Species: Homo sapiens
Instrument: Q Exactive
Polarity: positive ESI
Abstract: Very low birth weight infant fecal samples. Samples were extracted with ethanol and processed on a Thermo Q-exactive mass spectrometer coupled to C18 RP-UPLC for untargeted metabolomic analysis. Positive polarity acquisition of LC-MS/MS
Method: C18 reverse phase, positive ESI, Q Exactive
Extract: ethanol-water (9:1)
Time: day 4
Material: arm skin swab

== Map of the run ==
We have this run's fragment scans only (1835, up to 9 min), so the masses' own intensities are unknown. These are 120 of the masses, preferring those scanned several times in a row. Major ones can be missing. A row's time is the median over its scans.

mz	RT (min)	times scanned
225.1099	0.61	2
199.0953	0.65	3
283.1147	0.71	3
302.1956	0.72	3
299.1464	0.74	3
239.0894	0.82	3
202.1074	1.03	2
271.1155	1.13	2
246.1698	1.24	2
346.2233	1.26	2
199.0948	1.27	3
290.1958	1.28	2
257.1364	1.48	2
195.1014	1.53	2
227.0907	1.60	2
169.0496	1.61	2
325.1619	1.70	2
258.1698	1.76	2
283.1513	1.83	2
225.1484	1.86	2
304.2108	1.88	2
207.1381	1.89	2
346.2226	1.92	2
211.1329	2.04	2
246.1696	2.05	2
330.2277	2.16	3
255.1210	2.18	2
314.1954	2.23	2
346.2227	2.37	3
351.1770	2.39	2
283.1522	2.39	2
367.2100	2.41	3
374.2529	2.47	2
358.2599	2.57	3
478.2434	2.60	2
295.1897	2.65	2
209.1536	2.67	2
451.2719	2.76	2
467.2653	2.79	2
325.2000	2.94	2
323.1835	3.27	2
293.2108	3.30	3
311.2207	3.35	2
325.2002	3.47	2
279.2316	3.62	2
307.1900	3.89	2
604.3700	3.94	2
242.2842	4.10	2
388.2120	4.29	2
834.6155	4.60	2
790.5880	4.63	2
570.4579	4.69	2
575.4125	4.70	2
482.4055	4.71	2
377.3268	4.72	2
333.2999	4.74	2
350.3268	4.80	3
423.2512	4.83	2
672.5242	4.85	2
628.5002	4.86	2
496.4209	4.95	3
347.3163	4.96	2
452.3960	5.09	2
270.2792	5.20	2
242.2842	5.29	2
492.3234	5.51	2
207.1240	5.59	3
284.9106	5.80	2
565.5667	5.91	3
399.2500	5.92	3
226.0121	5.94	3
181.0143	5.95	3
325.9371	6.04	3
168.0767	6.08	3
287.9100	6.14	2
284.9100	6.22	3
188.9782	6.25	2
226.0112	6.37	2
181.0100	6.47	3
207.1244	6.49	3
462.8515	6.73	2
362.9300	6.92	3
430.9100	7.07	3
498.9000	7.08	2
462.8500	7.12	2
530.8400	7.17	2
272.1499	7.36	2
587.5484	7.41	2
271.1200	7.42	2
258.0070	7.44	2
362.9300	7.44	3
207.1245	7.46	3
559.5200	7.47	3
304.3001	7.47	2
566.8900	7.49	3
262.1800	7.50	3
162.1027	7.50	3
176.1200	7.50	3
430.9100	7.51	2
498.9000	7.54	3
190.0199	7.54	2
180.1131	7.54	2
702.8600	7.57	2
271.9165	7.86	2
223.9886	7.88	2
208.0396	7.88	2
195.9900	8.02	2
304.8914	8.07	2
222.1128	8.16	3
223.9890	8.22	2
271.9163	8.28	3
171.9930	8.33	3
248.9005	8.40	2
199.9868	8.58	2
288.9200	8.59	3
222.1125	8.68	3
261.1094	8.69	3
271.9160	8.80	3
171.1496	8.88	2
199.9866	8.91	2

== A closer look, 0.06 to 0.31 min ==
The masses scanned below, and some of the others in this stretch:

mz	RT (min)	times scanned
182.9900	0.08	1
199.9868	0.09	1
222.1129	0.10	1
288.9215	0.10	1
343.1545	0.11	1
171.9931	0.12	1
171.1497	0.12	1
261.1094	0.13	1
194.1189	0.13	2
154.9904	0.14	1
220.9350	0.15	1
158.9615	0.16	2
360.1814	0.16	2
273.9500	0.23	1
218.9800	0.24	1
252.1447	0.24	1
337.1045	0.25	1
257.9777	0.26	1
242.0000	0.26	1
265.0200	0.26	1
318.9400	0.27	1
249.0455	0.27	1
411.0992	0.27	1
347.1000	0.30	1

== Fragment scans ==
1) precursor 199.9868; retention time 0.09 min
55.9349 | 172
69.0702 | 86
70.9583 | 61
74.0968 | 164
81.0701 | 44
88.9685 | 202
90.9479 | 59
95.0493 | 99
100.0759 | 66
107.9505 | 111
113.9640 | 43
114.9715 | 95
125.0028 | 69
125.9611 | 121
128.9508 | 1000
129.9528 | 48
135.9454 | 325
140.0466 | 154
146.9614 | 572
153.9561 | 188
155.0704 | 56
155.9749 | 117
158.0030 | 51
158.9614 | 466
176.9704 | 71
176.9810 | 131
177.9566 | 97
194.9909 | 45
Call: Likely inorganic or metal-containing ion.

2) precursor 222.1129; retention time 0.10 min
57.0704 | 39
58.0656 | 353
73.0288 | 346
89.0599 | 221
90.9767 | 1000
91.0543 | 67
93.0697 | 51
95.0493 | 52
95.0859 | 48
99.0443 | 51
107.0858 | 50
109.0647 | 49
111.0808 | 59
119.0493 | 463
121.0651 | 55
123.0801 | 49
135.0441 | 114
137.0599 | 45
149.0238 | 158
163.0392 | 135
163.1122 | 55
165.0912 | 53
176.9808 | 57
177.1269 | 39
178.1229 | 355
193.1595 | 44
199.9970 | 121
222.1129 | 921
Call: Best ion formula, uncertain: C12H16NO3+.
Peak assignments: 222.1129 = C12H16NO3+ precursor | 178.1229 = C11H16NO+ loss of CO2 | 165.0912 = C10H13O2+ loss of C2H3NO | 163.1122 = C11H15O+ loss of CHNO2 | 163.0392 = C9H7O3+ loss of C3H9N | 149.0238 = C8H5O3+ loss of C4H11N | 137.0599 = C8H9O2+ loss of C4H7NO | 135.0441 = C8H7O2+ loss of C4H9NO | 123.0801 = C8H11O+ loss of C4H5NO2 | 121.0651 = C8H9O+ loss of C4H7NO2 | 119.0493 = C8H7O+ loss of C4H9NO2 | 111.0808 = C7H11O+ loss of C5H5NO2 | 109.0647 = C7H9O+ loss of C5H7NO2 | 107.0858 = C8H11+ loss of C4H5NO3 | 99.0443 = C5H7O2+ loss of C7H9NO | 95.0859 = C7H11+ loss of C5H5NO3 | 95.0493 = C6H7O+ loss of C6H9NO2 | 93.0697 = C7H9+ loss of C5H7NO3 | 91.0543 = C7H7+ loss of C5H9NO3 | 73.0288 = C3H5O2+ loss of C9H11NO | 58.0656 = C3H8N+ loss of C9H8O3

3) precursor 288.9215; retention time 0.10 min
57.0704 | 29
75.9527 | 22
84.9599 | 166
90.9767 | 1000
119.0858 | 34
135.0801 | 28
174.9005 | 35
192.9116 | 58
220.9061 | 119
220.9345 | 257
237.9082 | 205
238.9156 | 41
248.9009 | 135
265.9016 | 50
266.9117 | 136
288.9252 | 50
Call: Likely inorganic or metal-containing ion.

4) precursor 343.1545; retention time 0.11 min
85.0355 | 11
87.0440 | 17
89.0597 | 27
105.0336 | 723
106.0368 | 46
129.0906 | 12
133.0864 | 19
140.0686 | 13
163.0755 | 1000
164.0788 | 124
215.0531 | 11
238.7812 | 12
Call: [M+H]+ of C20H22O5; best candidate, uncertain: Di(propylene glycol) dibenzoate, CC(COCC(C)OC(=O)c1ccccc1)OC(=O)c1ccccc1. Class: Benzene and substituted derivatives.
Peak assignments: 163.0755 = C10H11O2+ loss of C10H12O3 | 105.0336 = C7H5O+
Ranked candidates for C20H22O5 [M+H]+: Di(propylene glycol) dibenzoate, CC(COCC(C)OC(=O)c1ccccc1)OC(=O)c1ccccc1 (61%) | 2-(2-benzoyloxypropoxy)propyl benzoate, CC(COC(=O)c1ccccc1)OCC(C)OC(=O)c1ccccc1 (11%) | 3-(3-benzoyloxypropoxy)propyl benzoate, O=C(OCCCOCCCOC(=O)c1ccccc1)c1ccccc1 (10%) | 2-(1-benzoyloxypropan-2-yloxy)propyl benzoate, CC(COC(=O)c1ccccc1)OC(C)COC(=O)c1ccccc1 (9%) | none of these (9%)

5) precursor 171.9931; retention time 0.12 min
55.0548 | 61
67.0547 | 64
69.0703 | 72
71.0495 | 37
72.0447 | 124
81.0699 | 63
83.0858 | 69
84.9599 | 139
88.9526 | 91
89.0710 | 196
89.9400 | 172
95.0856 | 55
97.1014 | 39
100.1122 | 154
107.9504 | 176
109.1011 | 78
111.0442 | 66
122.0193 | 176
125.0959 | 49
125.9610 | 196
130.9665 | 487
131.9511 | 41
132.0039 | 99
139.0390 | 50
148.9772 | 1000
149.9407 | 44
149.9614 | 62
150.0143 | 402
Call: Likely inorganic or metal-containing ion.

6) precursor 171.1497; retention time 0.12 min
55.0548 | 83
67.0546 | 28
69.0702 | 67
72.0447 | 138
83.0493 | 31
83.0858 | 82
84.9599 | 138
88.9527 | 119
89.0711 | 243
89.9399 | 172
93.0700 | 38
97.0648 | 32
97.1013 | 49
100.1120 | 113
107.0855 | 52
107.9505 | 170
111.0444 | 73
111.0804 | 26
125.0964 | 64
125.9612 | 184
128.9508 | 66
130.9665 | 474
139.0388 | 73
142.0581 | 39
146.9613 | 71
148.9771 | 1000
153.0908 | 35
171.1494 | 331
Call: Best ion formula, uncertain: C9H19N2O+. Much of the strong signal is not assigned to this ion.

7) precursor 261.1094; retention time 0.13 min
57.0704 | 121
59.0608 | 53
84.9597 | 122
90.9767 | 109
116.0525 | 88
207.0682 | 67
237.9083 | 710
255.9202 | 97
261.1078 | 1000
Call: Small ions: 59.0608 C2H7N2+, 57.0704 C4H9+.

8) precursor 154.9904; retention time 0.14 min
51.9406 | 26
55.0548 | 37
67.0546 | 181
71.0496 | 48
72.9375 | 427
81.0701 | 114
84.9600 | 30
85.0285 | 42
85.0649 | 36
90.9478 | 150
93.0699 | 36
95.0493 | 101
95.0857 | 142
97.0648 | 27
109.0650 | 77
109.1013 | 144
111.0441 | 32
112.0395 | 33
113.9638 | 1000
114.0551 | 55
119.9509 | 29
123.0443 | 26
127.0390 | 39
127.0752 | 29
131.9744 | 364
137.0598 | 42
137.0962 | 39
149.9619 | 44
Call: Likely iron adduct ion: FeC4H7N2O+.

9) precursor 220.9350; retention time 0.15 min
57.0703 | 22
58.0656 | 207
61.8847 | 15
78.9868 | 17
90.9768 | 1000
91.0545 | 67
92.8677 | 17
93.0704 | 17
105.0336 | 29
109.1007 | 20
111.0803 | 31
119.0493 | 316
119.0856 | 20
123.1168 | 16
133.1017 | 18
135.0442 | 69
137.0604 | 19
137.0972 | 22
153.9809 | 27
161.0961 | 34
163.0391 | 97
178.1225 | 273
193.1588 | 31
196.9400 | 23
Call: Likely inorganic or metal-containing ion. This scan alone may not settle the call.

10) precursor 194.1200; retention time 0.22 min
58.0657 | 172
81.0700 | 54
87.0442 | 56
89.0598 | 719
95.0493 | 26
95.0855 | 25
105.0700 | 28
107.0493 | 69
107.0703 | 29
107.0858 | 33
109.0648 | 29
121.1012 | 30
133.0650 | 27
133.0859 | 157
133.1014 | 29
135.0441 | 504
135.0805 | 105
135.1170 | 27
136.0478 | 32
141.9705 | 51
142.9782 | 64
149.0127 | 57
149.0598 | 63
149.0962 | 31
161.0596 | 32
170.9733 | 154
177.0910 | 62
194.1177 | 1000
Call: C11H16NO2+; most likely C11H15NO2 as [M+H]+. No structure assigned.
Peak assignments: 194.1177 = C11H16NO2+ precursor | 177.0910 = C11H13O2+ loss of NH3 | 149.0962 = C10H13O+ loss of CH3NO | 149.0598 = C9H9O2+ loss of C2H7N | 135.0805 = C9H11O+ loss of C2H5NO | 135.0441 = C8H7O2+ loss of C3H9N | 121.1012 = C9H13+ loss of C2H3NO2 | 107.0858 = C8H11+ loss of C3H5NO2 | 107.0493 = C7H7O+ loss of C4H9NO | 87.0442 = C4H7O2+ loss of C7H9N | 81.0700 = C6H9+ loss of C5H7NO2 | 58.0657 = C3H8N+ loss of C8H8O2

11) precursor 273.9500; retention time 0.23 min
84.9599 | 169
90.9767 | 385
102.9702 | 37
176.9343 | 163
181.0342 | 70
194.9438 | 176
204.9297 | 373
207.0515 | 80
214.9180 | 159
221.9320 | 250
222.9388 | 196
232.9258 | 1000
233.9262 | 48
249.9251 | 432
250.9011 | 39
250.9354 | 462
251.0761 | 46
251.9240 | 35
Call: Likely inorganic or metal-containing ion.

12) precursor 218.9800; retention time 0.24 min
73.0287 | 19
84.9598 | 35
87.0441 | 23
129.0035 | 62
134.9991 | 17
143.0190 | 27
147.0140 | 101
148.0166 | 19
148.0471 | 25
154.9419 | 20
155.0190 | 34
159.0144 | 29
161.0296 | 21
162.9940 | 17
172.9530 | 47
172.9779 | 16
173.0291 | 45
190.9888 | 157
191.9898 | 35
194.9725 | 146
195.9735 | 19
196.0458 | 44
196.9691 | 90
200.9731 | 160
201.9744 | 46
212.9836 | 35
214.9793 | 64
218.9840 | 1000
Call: Likely inorganic or metal-containing ion. This scan alone may not settle the call.

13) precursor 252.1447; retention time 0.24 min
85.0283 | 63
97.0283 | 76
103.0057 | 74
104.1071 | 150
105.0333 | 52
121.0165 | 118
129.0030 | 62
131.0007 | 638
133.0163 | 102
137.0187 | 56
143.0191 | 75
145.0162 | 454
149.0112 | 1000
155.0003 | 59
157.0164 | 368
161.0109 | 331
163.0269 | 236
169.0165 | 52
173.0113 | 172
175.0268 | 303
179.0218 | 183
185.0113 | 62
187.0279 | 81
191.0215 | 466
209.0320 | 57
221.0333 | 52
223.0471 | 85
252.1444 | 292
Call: Best ion formula, uncertain: C10H22NO6+. This scan alone may not settle the call. Much of the strong signal is not assigned to this ion.

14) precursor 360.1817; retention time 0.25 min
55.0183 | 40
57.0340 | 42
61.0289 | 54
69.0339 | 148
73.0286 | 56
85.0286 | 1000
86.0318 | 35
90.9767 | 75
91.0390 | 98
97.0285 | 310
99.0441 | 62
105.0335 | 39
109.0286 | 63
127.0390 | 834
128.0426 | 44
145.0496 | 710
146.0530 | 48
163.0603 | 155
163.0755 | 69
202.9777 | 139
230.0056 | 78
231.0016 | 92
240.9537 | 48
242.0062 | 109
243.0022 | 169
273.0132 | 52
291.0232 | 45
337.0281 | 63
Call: [M+NH4]+ of C20H22O5; a weak lead is Di(propylene glycol) dibenzoate, CC(COCC(C)OC(=O)c1ccccc1)OC(=O)c1ccccc1 or something close to it. This scan alone may not settle the call.
Peak assignments: 163.0755 = C10H11O2+ loss of C10H15NO3 | 163.0603 = C6H11O5+ loss of C14H15N | 145.0496 = C6H9O4+ | 127.0390 = C6H7O3+ | 109.0286 = C6H5O2+ | 99.0441 = C5H7O2+ | 97.0285 = C5H5O2+ | 91.0390 = C3H7O3+ | 85.0286 = C4H5O2+ | 73.0286 = C3H5O2+ | 69.0339 = C4H5O+ | 61.0289 = C2H5O2+ | 57.0340 = C3H5O+
Ranked candidates for C20H22O5 [M+NH4]+: Di(propylene glycol) dibenzoate, CC(COCC(C)OC(=O)c1ccccc1)OC(=O)c1ccccc1 (29%) | 2-(2-benzoyloxypropoxy)propyl benzoate, CC(COC(=O)c1ccccc1)OCC(C)OC(=O)c1ccccc1 (15%) | 2-(1-benzoyloxypropan-2-yloxy)propyl benzoate, CC(COC(=O)c1ccccc1)OC(C)COC(=O)c1ccccc1 (8%) | 3-(3-benzoyloxypropoxy)propyl benzoate, O=C(OCCCOCCCOC(=O)c1ccccc1)c1ccccc1 (4%) | none of these (44%)

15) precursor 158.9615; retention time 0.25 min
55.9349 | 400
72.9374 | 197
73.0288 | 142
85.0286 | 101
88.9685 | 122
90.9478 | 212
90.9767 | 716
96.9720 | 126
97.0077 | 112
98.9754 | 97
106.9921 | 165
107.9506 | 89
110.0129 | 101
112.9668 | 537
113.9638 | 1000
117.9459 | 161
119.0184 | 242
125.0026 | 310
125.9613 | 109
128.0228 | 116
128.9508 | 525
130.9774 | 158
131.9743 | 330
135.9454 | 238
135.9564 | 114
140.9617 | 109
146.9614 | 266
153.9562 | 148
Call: Likely salt cluster ion.

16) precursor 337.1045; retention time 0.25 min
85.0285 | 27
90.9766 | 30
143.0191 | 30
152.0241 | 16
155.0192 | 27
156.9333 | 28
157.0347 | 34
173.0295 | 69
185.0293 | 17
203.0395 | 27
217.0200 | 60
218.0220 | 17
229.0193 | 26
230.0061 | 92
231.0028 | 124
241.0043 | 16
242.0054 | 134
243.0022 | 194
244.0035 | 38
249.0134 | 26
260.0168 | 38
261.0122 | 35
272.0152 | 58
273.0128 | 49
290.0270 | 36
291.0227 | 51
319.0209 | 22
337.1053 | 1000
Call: Best ion formula, uncertain: C18H18NaO5+. This scan alone may not settle the call.

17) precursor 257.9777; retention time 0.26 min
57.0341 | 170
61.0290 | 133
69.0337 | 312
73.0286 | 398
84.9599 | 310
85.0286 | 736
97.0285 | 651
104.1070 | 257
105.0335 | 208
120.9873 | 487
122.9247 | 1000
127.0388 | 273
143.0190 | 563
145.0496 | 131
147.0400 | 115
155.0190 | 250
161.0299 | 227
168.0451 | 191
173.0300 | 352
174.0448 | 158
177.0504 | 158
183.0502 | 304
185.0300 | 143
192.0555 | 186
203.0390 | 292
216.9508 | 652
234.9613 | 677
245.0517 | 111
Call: Likely inorganic or metal-containing ion. This scan alone may not settle the call.

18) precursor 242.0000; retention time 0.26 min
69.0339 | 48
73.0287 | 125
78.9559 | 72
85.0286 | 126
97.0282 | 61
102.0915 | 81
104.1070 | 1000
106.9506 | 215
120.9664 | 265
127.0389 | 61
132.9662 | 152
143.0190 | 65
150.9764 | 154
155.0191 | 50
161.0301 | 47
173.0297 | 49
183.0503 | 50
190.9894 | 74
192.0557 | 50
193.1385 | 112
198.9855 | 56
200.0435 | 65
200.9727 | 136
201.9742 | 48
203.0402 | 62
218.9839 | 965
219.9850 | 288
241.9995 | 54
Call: Likely inorganic or metal-containing ion. This scan alone may not settle the call.

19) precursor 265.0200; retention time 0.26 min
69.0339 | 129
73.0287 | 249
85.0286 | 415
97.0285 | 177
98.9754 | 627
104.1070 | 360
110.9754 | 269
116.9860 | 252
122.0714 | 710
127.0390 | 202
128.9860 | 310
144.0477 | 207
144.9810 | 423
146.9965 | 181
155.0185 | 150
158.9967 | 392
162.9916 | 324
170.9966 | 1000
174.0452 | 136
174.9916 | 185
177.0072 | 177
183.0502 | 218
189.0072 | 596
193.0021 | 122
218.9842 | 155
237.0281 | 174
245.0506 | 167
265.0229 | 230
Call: Likely calcium adduct ion: CaC11H13O3S+.

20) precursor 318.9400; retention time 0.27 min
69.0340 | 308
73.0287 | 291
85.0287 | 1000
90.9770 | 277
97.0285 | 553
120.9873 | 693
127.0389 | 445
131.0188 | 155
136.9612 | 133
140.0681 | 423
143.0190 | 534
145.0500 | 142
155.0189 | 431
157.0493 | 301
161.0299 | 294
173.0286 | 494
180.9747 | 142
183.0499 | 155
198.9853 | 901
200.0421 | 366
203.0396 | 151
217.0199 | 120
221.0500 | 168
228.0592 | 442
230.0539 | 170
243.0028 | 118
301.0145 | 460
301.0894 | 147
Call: Likely inorganic or metal-containing ion. This scan alone may not settle the call.

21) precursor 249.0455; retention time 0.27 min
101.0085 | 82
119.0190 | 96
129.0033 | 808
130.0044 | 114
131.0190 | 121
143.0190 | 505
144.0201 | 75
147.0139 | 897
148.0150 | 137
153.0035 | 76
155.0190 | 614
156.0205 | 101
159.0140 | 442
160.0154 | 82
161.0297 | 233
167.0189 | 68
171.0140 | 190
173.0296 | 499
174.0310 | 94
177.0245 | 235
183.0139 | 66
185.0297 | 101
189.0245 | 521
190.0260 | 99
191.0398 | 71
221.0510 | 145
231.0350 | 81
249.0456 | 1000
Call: Losses from the precursor: CO to 221.0510, C2H4O2 to 189.0245, CH2O2 + H2O to 185.0297.

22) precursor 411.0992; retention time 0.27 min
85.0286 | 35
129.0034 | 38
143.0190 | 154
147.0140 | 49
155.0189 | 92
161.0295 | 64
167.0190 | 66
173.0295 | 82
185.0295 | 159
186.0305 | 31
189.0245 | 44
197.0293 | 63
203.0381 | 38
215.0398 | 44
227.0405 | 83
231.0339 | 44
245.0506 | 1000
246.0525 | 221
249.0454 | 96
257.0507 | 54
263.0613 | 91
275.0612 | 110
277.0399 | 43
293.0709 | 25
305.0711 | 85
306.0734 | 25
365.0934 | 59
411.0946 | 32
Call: Formula candidates: C15H24ClN2O7S+, score 0.13.

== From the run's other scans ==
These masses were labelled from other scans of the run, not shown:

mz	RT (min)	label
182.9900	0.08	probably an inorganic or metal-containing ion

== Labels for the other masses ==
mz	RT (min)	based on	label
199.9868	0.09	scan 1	probably an inorganic or metal-containing ion
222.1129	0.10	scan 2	tentatively C12H16NO3+
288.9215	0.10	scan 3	probably an inorganic or metal-containing ion
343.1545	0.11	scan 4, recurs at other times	tentatively Di(propylene glycol) dibenzoate, C20H22O5 [M+H]+, usually a lab contaminant (perhaps background, or a peak's tail)
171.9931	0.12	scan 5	probably an inorganic or metal-containing ion
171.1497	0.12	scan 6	tentatively C9H19N2O+ (the spectrum may be mixed)
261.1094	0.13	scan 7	no label
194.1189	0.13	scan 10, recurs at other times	probably C11H15NO2 [M+H]+ (perhaps background, or a peak's tail)
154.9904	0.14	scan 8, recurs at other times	probably an iron adduct ion (perhaps background, or a peak's tail)
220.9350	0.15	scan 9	probably an inorganic or metal-containing ion
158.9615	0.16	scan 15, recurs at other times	probably a salt cluster ion (perhaps background, or a peak's tail)
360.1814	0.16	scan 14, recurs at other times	tentatively Di(propylene glycol) dibenzoate or an isomer, C20H22O5 [M+NH4]+, usually a lab contaminant (perhaps background, or a peak's tail)
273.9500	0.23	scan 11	probably an inorganic or metal-containing ion
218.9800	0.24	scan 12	probably an inorganic or metal-containing ion
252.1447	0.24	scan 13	tentatively C10H22NO6+ (the spectrum may be mixed)
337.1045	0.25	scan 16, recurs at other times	tentatively C18H18NaO5+ (perhaps background, or a peak's tail)
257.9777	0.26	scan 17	probably an inorganic or metal-containing ion
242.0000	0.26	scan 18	probably an inorganic or metal-containing ion
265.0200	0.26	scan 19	probably a calcium adduct ion
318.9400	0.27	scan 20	probably an inorganic or metal-containing ion
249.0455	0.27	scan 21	no label
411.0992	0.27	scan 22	no label
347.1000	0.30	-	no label